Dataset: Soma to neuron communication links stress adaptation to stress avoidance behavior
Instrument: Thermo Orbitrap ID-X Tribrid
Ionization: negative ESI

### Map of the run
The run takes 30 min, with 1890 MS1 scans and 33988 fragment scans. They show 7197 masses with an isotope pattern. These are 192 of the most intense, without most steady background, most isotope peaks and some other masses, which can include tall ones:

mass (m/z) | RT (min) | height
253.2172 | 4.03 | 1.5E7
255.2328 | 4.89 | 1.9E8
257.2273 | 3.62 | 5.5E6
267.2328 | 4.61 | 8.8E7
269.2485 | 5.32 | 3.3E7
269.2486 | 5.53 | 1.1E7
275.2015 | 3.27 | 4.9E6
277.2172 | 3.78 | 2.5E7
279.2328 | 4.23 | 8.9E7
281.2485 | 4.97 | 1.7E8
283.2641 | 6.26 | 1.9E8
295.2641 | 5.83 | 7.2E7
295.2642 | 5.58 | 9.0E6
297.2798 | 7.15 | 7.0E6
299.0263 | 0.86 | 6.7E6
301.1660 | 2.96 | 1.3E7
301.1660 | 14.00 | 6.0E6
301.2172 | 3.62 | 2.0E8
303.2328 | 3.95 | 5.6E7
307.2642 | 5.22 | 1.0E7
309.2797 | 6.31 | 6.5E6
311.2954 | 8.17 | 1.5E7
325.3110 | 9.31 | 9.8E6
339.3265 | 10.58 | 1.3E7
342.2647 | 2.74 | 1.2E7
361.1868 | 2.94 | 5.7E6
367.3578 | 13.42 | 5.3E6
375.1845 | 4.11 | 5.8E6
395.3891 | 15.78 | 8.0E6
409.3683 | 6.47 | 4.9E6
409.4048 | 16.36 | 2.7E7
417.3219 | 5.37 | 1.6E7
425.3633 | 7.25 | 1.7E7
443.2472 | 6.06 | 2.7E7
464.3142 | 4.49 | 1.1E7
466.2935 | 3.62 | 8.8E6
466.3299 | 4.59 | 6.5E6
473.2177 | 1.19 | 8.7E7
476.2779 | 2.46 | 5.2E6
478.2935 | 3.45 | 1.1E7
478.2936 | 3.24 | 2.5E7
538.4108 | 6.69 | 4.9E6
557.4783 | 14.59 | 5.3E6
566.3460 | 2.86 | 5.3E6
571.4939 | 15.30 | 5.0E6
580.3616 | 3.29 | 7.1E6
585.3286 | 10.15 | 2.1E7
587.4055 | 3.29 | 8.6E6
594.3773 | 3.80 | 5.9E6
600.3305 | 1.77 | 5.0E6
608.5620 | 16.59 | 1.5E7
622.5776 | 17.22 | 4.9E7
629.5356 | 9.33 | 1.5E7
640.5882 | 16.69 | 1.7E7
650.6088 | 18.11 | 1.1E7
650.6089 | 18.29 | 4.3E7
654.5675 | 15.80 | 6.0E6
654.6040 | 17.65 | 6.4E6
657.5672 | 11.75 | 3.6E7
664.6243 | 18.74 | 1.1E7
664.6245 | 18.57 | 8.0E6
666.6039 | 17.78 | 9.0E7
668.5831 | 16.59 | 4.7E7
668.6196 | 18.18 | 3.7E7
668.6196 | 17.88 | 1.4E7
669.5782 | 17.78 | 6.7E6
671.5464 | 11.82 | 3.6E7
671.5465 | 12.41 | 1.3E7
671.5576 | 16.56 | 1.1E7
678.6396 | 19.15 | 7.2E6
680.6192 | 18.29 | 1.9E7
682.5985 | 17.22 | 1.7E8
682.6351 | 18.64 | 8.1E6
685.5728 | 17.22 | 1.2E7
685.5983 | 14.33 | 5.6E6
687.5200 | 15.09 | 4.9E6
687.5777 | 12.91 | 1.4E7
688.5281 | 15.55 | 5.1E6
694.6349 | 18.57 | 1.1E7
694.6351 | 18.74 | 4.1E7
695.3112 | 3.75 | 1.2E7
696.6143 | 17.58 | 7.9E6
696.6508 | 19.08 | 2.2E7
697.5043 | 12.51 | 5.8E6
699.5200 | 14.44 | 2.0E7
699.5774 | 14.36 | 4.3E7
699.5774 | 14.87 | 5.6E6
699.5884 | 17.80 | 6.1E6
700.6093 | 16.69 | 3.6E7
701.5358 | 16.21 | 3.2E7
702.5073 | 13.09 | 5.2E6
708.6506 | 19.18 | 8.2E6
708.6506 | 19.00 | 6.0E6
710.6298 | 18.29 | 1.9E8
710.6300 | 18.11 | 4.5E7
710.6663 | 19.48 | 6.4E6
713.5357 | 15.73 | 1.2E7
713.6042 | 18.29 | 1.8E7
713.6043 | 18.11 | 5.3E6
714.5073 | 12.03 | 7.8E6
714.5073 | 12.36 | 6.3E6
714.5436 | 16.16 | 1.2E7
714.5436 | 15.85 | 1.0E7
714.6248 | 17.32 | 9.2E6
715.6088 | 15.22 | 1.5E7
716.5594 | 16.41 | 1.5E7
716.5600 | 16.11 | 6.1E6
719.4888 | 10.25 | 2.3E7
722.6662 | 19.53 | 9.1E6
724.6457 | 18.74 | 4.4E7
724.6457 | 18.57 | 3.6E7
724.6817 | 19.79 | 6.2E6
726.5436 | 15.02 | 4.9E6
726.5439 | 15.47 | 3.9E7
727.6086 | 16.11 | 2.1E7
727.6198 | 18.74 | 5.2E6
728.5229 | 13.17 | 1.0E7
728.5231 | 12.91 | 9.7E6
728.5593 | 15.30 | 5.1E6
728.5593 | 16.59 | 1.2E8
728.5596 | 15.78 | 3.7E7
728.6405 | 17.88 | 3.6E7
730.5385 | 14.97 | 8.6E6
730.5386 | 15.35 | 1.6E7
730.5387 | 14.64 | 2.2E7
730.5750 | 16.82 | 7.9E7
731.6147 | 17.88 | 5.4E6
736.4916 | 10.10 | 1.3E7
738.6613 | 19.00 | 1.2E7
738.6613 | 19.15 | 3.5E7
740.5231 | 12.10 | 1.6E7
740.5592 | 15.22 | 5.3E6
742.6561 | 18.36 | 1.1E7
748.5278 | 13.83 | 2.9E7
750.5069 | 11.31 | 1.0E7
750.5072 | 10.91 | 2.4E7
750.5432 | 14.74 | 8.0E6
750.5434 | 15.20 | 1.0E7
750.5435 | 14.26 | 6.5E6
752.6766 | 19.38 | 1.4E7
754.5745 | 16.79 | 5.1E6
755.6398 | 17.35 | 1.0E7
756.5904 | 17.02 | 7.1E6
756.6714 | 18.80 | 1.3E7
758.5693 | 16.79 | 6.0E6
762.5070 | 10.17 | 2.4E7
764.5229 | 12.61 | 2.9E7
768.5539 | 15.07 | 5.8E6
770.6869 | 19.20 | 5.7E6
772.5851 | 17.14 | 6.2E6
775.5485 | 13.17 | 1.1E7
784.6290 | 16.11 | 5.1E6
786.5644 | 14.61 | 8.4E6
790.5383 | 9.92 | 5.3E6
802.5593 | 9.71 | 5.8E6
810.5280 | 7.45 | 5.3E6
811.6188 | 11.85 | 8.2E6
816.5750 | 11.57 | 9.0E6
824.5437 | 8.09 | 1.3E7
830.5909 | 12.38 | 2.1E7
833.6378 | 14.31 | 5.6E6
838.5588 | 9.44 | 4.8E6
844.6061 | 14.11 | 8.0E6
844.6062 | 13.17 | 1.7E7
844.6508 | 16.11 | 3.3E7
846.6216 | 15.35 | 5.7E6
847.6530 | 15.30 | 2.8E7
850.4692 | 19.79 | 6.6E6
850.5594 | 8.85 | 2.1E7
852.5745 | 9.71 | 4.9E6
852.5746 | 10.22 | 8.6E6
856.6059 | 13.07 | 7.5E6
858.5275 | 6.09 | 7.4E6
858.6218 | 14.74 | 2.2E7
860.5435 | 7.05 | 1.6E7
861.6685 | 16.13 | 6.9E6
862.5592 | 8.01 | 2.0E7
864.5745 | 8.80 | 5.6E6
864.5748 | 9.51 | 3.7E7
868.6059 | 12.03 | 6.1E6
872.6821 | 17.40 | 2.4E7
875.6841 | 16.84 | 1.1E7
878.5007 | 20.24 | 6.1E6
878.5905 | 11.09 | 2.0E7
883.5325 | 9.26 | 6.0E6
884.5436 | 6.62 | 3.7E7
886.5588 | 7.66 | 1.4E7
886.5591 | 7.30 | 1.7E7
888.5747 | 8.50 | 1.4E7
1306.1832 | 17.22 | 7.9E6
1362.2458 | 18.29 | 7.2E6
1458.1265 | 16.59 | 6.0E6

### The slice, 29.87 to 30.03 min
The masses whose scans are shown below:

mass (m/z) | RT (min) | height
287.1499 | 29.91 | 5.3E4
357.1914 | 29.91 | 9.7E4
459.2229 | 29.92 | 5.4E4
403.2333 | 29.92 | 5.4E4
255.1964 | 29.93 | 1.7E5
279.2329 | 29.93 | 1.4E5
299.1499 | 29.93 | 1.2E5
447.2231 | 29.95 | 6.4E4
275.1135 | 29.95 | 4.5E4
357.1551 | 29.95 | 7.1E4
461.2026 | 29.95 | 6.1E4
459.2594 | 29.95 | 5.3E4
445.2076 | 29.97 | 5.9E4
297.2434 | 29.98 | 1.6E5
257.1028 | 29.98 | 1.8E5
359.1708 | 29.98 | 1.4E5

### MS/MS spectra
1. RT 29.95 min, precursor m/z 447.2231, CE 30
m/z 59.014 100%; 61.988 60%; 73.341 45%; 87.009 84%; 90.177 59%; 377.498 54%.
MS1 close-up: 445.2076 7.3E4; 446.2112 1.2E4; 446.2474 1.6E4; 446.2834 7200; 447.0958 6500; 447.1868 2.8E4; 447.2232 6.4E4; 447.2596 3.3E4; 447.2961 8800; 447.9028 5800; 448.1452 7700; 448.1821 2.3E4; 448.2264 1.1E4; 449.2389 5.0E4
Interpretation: Ion formula C21H35O10-; adduct and structure open. This scan alone may not settle the call. Much of the strong signal is not assigned to this ion. The spectrum may be mixed.

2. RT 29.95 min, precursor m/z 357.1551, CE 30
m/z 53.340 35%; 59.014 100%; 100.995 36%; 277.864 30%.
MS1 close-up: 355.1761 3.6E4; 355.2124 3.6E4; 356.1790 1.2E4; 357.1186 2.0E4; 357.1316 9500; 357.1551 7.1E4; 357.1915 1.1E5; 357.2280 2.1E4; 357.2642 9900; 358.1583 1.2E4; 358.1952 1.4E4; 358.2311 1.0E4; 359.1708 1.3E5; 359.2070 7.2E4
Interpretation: Ion formula probably C17H25O8-. Much of the strong signal is not assigned to this ion. The spectrum may be mixed.

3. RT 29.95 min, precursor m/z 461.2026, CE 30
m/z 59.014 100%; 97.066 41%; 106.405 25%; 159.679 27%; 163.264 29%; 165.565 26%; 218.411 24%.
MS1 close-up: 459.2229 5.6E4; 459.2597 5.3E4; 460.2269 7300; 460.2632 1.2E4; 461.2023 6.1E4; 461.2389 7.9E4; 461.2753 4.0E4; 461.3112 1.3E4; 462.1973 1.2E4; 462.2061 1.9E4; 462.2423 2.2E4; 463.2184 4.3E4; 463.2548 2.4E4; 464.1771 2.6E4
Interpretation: Ion formula C21H33O11-; adduct and structure open. This scan alone may not settle the call. (p = 0.97) The spectrum may be mixed.
Peaks:
97.066 C6H9O-
59.014 C2H3O2-

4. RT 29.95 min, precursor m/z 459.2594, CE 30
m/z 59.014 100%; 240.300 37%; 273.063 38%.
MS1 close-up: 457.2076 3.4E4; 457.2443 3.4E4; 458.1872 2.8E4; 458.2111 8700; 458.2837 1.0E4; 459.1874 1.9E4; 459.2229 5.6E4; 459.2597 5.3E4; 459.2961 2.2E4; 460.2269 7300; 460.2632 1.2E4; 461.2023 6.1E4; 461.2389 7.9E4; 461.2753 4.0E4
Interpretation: Ion formula probably C23H39O9-. (p = 0.54) The spectrum may be mixed.
Peaks:
59.014 C2H3O2-

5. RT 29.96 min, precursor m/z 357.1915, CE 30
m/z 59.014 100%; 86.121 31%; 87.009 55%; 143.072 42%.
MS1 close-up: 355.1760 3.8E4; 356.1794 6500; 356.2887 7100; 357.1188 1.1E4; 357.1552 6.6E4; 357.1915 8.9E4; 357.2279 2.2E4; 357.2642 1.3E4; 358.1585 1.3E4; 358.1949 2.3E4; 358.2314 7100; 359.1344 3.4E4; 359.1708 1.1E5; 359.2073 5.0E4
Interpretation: Ion formula probably C18H29O7-. (p = 0.53) The spectrum may be mixed.
Peaks:
143.072 C7H11O3-
87.009 C3H3O3-
59.014 C2H3O2-

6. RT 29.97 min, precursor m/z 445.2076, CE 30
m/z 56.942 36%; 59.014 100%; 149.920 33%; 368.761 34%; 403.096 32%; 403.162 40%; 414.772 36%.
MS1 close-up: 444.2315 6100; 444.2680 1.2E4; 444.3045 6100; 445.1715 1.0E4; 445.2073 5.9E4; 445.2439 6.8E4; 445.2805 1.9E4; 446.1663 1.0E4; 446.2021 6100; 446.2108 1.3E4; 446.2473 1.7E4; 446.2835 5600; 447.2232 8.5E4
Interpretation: Ion formula probably C21H33O10-. This scan alone may not settle the call. Much of the strong signal is not assigned to this ion. The spectrum may be mixed.

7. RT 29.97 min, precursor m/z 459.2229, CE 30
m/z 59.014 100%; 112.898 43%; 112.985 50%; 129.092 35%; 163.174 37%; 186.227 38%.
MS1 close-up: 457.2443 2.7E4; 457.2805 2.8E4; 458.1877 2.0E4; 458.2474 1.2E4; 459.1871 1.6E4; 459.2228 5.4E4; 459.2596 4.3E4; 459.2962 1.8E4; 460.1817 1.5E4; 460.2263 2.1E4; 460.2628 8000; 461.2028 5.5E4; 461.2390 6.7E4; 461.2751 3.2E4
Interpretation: Ion formula probably C22H35O10-. This ion alone may not settle the call. The spectrum may be mixed.

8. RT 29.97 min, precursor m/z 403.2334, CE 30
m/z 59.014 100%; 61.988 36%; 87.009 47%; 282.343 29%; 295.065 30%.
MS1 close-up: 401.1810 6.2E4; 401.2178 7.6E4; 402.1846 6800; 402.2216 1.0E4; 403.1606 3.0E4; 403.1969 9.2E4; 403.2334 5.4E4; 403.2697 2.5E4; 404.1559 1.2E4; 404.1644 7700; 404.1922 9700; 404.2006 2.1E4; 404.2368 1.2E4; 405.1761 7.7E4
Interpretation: Ion formula C20H35O8-; adduct and structure open. This scan alone may not settle the call. (p = 0.96) The spectrum may be mixed.
Peaks:
87.009 C3H3O3-
59.014 C2H3O2-

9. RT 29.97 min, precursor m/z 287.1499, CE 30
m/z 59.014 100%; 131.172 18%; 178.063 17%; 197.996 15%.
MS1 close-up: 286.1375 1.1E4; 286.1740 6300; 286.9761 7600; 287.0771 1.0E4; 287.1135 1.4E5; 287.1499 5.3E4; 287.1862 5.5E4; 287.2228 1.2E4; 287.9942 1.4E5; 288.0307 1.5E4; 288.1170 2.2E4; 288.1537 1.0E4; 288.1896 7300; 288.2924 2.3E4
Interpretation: Ion formula probably C14H23O6-. (p = 0.87) The spectrum may be mixed.
Peaks:
59.014 C2H3O2-

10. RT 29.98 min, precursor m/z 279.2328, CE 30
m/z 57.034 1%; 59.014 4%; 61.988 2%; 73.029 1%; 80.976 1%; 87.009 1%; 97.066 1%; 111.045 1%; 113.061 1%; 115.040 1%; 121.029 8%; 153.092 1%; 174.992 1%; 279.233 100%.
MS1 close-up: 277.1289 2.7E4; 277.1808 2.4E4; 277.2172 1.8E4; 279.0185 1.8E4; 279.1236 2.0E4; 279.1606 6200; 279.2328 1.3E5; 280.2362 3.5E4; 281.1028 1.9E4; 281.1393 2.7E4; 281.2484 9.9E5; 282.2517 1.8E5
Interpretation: Ion formula C18H31O2-; adduct and structure open.

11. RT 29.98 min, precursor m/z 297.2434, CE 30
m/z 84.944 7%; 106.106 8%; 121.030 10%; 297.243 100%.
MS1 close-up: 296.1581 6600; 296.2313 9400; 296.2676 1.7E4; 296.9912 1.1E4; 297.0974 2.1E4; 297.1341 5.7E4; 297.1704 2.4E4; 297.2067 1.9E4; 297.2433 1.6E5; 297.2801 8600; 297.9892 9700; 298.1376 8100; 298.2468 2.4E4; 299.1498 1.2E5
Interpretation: Ion formula C18H33O3-; adduct and structure open. This scan alone may not settle the call.

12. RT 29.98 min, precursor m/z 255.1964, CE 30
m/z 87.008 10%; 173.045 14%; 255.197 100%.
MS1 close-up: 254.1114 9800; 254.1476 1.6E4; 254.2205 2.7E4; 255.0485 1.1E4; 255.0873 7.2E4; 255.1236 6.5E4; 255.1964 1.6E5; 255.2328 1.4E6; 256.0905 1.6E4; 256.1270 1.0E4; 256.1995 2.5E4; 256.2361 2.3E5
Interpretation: Ion formula probably C15H27O3-. The spectrum may be mixed.

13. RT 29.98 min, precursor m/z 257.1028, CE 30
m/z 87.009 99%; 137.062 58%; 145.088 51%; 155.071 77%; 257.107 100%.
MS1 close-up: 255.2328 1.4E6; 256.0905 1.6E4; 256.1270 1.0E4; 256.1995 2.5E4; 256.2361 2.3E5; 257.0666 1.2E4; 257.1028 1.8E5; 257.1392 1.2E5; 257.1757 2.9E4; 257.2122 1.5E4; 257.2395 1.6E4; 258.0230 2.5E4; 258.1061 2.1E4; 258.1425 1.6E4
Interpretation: Ion formula probably C12H17O6-. (p = 0.89) The spectrum may be mixed.
Peaks:
155.071 C8H11O3-
137.062 C8H9O2-
87.009 C3H3O3-

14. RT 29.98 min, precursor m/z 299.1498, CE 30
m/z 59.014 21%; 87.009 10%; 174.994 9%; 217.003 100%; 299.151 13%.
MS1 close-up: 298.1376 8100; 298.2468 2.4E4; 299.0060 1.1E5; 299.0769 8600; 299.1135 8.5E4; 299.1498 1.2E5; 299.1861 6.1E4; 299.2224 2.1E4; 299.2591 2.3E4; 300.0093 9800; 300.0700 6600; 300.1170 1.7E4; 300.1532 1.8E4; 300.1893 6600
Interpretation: Ion formula probably C15H23O6-. This ion alone may not settle the call. Much of the strong signal is not assigned to this ion. The spectrum may be mixed.

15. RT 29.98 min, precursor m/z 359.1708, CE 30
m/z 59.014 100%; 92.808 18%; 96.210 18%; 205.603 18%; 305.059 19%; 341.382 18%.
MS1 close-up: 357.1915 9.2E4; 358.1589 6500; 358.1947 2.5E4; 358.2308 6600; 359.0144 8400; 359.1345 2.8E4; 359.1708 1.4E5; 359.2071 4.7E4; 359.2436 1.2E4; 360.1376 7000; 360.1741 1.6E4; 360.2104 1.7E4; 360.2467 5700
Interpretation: Ion formula probably C17H27O8-. (p = 0.72).
Peaks:
59.014 C2H3O2-

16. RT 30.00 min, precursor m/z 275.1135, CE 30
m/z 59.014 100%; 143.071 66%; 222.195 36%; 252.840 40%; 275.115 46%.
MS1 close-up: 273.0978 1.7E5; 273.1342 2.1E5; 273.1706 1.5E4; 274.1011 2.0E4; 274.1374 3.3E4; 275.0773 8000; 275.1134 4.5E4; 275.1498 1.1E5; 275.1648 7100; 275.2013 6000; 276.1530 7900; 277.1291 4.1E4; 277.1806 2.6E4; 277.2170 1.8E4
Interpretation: Ion formula probably C12H19O7-. (p = 0.90) The spectrum may be mixed.
Peaks:
275.115 C12H19O7- (precursor)
143.071 C7H11O3-
59.014 C2H3O2-

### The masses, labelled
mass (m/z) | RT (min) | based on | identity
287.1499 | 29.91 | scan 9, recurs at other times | tentatively C14H23O6- (the spectrum may be mixed) (perhaps background, or a peak's tail)
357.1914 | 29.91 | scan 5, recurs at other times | tentatively C18H29O7- (the spectrum may be mixed) (perhaps background, or a peak's tail)
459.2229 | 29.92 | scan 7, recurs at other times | tentatively C22H35O10- (the spectrum may be mixed) (perhaps background, or a peak's tail)
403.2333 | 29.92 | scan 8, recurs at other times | probably C20H35O8- (the spectrum may be mixed) (perhaps background, or a peak's tail)
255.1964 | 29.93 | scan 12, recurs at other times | tentatively C15H27O3- (the spectrum may be mixed) (perhaps background, or a peak's tail)
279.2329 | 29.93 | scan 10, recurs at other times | probably C18H31O2- (perhaps background, or a peak's tail)
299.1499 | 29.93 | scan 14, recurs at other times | tentatively C15H23O6- (the spectrum may be mixed) (perhaps background, or a peak's tail)
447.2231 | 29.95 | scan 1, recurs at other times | probably C21H35O10- (the spectrum may be mixed) (perhaps background, or a peak's tail)
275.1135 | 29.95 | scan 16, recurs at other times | tentatively C12H19O7- (the spectrum may be mixed) (perhaps background, or a peak's tail)
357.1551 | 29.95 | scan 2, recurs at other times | tentatively C17H25O8- (the spectrum may be mixed) (perhaps background, or a peak's tail)
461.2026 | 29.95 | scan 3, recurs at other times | probably C21H33O11- (the spectrum may be mixed) (perhaps background, or a peak's tail)
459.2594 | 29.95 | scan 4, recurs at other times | tentatively C23H39O9- (the spectrum may be mixed) (perhaps background, or a peak's tail)
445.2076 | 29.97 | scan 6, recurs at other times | tentatively C21H33O10- (the spectrum may be mixed) (perhaps background, or a peak's tail)
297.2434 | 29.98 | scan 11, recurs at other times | probably C18H33O3- (perhaps background, or a peak's tail)
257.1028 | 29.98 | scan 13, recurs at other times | tentatively C12H17O6- (the spectrum may be mixed) (perhaps background, or a peak's tail)
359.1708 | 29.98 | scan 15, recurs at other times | tentatively C17H27O8- (perhaps background, or a peak's tail)